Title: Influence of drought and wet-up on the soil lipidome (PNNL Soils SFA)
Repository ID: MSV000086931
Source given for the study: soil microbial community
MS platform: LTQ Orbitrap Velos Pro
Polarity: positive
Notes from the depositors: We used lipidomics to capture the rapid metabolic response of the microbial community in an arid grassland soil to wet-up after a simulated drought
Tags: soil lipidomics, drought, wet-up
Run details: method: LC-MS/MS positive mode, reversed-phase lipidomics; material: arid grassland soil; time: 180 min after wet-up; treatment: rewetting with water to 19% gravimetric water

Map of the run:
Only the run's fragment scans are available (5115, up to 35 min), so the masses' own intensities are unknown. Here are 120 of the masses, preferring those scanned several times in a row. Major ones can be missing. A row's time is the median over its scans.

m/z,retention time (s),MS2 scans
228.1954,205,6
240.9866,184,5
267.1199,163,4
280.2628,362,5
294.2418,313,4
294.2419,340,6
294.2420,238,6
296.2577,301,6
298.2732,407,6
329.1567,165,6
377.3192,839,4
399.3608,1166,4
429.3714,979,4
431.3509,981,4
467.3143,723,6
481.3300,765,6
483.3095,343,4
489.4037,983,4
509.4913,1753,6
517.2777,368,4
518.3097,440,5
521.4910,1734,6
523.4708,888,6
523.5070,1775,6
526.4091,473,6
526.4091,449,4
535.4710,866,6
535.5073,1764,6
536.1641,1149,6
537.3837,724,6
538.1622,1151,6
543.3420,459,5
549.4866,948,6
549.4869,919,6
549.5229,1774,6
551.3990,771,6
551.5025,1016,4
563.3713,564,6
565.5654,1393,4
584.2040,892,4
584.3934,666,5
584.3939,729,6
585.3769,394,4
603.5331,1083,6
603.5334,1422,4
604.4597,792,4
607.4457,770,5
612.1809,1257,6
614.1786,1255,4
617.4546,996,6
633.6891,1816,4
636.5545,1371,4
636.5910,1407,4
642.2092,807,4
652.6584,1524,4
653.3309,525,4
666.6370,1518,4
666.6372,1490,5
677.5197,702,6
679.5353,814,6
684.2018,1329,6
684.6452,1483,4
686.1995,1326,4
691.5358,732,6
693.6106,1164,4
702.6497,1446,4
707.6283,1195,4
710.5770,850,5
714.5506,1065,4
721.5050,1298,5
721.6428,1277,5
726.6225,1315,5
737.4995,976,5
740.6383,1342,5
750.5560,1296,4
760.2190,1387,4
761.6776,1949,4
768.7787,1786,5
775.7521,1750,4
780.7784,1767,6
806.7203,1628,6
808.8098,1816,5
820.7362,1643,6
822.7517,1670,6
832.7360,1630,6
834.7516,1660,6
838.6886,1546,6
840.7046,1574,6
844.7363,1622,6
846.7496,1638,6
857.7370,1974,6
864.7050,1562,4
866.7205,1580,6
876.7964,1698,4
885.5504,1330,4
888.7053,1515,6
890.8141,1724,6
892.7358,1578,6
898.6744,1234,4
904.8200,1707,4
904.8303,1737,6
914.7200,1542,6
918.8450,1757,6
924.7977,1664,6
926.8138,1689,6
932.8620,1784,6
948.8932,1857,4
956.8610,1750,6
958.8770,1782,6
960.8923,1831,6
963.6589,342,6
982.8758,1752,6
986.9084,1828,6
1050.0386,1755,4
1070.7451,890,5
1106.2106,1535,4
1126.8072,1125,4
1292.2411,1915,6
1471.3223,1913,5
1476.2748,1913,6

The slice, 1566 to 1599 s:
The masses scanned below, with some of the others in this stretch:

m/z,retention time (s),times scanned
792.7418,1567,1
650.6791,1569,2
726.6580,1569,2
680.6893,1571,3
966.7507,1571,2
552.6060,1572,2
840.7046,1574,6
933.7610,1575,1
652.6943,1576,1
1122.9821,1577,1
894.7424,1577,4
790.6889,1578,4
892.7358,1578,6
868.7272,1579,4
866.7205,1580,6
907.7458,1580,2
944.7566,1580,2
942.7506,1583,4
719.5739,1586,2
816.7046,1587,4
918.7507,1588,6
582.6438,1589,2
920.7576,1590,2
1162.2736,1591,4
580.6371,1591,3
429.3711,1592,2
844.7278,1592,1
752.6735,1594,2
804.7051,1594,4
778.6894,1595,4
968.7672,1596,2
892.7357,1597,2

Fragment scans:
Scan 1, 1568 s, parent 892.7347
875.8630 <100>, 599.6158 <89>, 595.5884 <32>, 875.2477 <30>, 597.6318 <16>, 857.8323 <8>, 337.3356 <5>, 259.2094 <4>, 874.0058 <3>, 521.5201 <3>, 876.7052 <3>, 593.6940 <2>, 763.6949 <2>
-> Tentative composition C57H98NO6+.

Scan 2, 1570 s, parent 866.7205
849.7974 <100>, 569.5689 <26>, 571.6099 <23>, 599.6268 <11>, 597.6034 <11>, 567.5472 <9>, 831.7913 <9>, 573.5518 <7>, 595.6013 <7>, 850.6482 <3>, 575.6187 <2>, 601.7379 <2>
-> Tentative composition C55H96NO6+. Much of the strong signal is not assigned to this ion.

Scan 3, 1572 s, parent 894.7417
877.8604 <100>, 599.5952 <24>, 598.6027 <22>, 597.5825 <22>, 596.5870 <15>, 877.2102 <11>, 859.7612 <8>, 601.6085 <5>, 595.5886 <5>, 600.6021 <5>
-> Tentative composition C57H98NO6+. What was isolated is the M+2 isotope of that ion.

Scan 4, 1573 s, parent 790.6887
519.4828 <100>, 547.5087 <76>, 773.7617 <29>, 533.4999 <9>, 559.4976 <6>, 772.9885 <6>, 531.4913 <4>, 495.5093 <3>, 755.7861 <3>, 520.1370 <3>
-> Composition C49H92NO6+; not identified further. This scan alone may not settle the call.

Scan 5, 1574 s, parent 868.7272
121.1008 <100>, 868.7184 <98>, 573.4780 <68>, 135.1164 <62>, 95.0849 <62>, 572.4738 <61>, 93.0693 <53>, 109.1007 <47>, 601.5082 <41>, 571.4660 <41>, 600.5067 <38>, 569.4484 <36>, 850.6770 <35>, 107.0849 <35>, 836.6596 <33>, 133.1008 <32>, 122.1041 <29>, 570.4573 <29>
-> Tentative composition C55H96NO6+. What was isolated is the M+2 isotope of that ion. Confidence 0.53.

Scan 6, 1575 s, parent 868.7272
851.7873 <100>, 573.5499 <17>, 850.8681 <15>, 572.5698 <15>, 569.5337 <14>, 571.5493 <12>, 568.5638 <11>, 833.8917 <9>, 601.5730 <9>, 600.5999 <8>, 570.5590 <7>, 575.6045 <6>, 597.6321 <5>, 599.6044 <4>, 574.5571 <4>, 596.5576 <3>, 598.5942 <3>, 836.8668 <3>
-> Tentative composition C55H96NO6+. What was isolated is the M+2 isotope of that ion.

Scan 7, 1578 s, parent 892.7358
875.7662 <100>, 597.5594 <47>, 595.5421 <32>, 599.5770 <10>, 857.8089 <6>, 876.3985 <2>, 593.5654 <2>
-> Tentative composition C57H98NO6+. This scan alone may not settle the call. Much of the strong signal is not assigned to this ion.

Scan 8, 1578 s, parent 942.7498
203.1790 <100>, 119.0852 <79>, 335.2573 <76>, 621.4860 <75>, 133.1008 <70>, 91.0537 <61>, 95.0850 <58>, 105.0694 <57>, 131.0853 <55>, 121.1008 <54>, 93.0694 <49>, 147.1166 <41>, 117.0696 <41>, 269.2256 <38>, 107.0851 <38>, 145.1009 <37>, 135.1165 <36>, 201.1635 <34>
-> [M+NH4]+ of TG 58:11, C61H96O6 (rule-based lipid annotation).
Peaks: 621.4860 C41H65O4+; 335.2573 C21H35O3+; 269.2256 C20H29+; 203.1790 C15H23+; 201.1635 C15H21+; 147.1166 C11H15+; 145.1009 C11H13+; 135.1165 C10H15+; 133.1008 C10H13+; 131.0853 C10H11+; 121.1008 C9H13+; 119.0852 C9H11+; 117.0696 C9H9+; 107.0851 C8H11+; 105.0694 C8H9+; 95.0850 C7H11+; 93.0694 C7H9+; 91.0537 C7H7+

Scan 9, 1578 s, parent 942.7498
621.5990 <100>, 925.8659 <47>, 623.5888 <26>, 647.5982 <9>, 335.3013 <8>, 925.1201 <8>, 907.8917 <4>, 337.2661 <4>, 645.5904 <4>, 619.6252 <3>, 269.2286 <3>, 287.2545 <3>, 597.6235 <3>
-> Tentative composition C61H100NO6+. This scan alone may not settle the call.

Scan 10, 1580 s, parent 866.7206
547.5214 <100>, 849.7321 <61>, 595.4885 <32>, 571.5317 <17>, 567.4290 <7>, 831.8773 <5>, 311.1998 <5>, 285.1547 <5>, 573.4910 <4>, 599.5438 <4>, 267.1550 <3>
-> Tentative composition C55H96NO6+.
Peaks: 571.5317 C38H69NO2+•; 547.5214 C40H67+; 311.1998 C21H27O2+

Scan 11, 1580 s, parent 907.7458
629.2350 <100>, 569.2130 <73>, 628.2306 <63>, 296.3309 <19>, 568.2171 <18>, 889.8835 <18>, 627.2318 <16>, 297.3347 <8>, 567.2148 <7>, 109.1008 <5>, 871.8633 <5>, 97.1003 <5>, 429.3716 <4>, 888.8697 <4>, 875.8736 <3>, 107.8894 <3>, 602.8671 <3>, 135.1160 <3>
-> Tentative composition C57H99N2O6+. Another ion of the same compound would help confirm this. Much of the strong signal is not assigned to this ion.

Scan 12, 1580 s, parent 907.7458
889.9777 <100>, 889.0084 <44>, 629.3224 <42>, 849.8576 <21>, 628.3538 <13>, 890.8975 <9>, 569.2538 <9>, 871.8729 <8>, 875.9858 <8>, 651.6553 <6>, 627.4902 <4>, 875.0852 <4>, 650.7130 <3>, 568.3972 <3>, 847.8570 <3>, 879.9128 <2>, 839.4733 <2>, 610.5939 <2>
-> Tentative composition C57H99N2O6+. Another ion of the same compound would help confirm this. Much of the strong signal is not assigned to this ion.

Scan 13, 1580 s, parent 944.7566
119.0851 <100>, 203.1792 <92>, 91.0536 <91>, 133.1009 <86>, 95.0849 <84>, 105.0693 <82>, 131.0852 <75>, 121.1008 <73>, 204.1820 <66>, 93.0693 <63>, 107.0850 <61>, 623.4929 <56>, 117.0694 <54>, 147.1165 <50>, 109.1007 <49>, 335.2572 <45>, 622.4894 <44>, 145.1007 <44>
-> Tentative composition C61H100NO6+.

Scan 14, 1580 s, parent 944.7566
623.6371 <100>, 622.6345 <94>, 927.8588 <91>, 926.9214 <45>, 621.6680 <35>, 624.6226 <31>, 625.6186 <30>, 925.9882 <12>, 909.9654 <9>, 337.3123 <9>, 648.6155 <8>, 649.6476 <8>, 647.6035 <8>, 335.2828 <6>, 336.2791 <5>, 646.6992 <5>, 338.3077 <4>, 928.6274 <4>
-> Tentative composition C61H100NO6+. What was isolated is the M+2 isotope of that ion.

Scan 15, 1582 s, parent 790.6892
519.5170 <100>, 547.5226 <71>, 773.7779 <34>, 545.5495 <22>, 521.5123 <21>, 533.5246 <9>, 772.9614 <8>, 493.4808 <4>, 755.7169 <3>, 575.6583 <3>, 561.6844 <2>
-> Composition C49H92NO6+; not identified further. This scan alone may not settle the call.

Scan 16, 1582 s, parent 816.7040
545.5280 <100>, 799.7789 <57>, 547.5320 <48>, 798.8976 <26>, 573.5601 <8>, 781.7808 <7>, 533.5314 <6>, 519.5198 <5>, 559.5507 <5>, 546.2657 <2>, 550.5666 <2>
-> Tentative composition C51H94NO6+. Confidence 0.75. Likely class: Glycerolipids. This scan alone may not settle the call.
Peaks: 573.5601 C39H73O2+; 545.5280 C37H69O2+

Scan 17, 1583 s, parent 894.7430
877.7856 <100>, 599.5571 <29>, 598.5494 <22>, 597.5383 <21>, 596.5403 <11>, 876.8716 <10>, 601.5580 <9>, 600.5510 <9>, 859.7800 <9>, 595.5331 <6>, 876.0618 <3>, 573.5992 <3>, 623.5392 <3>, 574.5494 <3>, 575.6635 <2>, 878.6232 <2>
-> Tentative composition C57H98NO6+. What was isolated is the M+2 isotope of that ion.

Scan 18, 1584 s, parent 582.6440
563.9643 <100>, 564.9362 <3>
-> Reads as inorganic or metal-containing ion. This scan alone may not settle the call. Confidence 0.78.

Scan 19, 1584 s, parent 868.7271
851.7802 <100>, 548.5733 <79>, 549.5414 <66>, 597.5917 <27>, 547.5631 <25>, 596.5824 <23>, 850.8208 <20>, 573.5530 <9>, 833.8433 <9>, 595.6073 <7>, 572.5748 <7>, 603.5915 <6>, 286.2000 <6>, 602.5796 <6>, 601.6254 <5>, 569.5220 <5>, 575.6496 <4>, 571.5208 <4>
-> Tentative composition C55H96NO6+. What was isolated is the M+2 isotope of that ion.

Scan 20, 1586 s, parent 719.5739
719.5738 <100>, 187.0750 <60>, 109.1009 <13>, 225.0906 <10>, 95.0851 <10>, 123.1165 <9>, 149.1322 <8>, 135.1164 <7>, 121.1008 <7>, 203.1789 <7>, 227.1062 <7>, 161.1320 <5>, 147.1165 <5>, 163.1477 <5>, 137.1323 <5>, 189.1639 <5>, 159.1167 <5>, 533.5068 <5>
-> Ion C51H75O2+, likely [M+H]+ of C51H74O2; structure open. Confidence 0.75. Likely class: Prenol lipids.
Structure candidates for C51H74O2 [M+H]+, most likely first: 0.29 CC(C)=CCCC(C)=CCCC(C)=CCCC(C)=CCCC(C)=CCCC(C)=CCCC(C)=CCCC(C)CCC1=C(C)C(=O)c2ccccc2C1=O; 0.71 something else
Peaks: 719.5738 C51H75O2+ (precursor); 533.5068 C39H65+; 227.1062 C15H15O2+; 225.0906 C15H13O2+; 203.1789 C15H23+; 189.1639 C14H21+; 187.0750 C12H11O2+; 163.1477 C12H19+; 161.1320 C12H17+; 159.1167 C12H15+; 149.1322 C11H17+; 147.1165 C11H15+; 137.1323 C10H17+; 135.1164 C10H15+; 123.1165 C9H15+; 121.1008 C9H13+; 109.1009 C8H13+; 95.0851 C7H11+

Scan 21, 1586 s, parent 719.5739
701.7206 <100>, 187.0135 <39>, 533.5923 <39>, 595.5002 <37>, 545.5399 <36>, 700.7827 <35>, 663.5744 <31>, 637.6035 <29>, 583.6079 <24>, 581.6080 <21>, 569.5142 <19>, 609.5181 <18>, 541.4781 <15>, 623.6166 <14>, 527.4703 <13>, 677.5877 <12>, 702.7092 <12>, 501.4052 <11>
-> Composition C51H75O2+; not identified further. This scan alone may not settle the call. Much of the strong signal is not assigned to this ion.

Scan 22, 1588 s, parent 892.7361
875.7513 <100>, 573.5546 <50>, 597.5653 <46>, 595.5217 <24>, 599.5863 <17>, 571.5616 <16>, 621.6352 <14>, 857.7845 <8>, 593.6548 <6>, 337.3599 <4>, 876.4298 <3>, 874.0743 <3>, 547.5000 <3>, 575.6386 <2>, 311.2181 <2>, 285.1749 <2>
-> Tentative composition C57H98NO6+. Much of the strong signal is not assigned to this ion.

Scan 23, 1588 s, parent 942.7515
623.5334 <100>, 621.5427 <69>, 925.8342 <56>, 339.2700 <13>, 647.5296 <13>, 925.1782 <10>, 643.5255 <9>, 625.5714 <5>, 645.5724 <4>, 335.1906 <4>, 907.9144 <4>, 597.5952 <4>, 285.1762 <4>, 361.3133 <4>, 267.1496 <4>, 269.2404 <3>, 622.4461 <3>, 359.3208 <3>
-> Tentative composition C61H100NO6+. This scan alone may not settle the call. Much of the strong signal is not assigned to this ion.

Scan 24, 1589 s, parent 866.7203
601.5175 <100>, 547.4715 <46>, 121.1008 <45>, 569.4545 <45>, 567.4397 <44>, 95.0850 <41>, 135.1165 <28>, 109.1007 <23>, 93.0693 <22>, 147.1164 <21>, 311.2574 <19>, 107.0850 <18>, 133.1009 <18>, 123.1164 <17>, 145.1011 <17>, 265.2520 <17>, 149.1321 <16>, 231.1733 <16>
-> Level 3: TG 52:7 | C55H92O6 | [M+NH4]+.
Peaks: 601.5175 C39H69O4+; 569.4545 C37H61O4+; 567.4397 C37H59O4+; 547.4715 C35H63O4+; 311.2574 C19H35O3+; 265.2520 C18H33O+; 231.1733 C16H23O+; 149.1321 C11H17+; 147.1164 C11H15+; 145.1011 C11H13+; 135.1165 C10H15+; 133.1009 C10H13+; 123.1164 C9H15+; 121.1008 C9H13+; 109.1007 C8H13+; 107.0850 C8H11+; 95.0850 C7H11+; 93.0693 C7H9+

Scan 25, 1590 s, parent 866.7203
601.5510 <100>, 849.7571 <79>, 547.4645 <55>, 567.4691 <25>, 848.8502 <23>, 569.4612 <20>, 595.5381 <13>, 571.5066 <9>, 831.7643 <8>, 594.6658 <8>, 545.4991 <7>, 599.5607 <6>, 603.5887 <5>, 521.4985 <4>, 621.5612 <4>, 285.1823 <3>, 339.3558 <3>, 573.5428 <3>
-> Composition C55H96NO6+; not identified further.

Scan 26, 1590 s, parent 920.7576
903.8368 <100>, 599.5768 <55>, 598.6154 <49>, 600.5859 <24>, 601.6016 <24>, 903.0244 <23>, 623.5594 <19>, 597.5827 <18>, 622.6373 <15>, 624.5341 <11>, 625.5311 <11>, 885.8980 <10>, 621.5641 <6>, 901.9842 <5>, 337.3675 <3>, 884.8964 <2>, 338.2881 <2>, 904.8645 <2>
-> Tentative composition C59H100NO6+. What was isolated is the M+2 isotope of that ion.

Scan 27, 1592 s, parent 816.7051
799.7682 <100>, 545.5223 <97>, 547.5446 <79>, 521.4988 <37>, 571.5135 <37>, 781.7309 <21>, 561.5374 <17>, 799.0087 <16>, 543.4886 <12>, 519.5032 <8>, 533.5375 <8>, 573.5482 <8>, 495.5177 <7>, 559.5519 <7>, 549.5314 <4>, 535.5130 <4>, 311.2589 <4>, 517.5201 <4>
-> Tentative composition C51H94NO6+. Much of the strong signal is not assigned to this ion.

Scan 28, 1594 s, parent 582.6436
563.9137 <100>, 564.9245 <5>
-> Reads as inorganic or metal-containing ion. This scan alone may not settle the call. Confidence 0.78.

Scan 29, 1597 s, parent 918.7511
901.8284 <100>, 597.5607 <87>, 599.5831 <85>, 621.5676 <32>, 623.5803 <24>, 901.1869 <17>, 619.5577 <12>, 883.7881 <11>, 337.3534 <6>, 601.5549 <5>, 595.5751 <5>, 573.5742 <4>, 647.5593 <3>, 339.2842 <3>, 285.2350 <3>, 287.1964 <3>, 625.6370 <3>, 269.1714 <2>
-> Tentative composition C59H100NO6+. Confidence 0.87. Likely class: Glycerolipids.
Peaks: 601.5549 C40H73O3+; 597.5607 C41H73O2+

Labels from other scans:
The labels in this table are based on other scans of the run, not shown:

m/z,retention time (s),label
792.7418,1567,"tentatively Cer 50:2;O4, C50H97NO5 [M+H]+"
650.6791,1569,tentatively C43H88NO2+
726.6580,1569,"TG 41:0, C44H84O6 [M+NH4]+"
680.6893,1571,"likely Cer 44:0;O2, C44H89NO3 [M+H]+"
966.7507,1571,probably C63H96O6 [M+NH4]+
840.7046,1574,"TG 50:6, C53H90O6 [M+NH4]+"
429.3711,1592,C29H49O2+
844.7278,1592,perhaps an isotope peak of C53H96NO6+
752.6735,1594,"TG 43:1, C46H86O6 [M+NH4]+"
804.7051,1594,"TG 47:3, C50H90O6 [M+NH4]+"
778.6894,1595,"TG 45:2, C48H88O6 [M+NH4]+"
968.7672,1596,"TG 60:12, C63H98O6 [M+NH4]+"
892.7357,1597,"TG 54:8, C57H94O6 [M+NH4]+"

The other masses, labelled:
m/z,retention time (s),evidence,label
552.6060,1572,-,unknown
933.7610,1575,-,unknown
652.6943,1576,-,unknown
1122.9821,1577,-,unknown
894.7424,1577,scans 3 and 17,perhaps an isotope peak of C57H98NO6+
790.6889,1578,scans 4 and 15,probably C49H92NO6+
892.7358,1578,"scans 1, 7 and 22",tentatively C57H98NO6+
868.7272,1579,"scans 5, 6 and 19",perhaps an isotope peak of C55H96NO6+
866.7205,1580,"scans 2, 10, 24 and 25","TG 52:7, C55H92O6 [M+NH4]+"
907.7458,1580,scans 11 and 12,tentatively C57H99N2O6+ (the spectrum may be mixed)
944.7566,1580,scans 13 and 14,perhaps an isotope peak of C61H100NO6+
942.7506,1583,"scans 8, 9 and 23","TG 58:11, C61H96O6 [M+NH4]+"
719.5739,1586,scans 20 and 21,probably C51H74O2 [M+H]+
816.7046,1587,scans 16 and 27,tentatively C51H94NO6+
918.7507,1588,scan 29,tentatively C59H100NO6+
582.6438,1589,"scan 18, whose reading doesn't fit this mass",unknown
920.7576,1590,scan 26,perhaps an isotope peak of C59H100NO6+
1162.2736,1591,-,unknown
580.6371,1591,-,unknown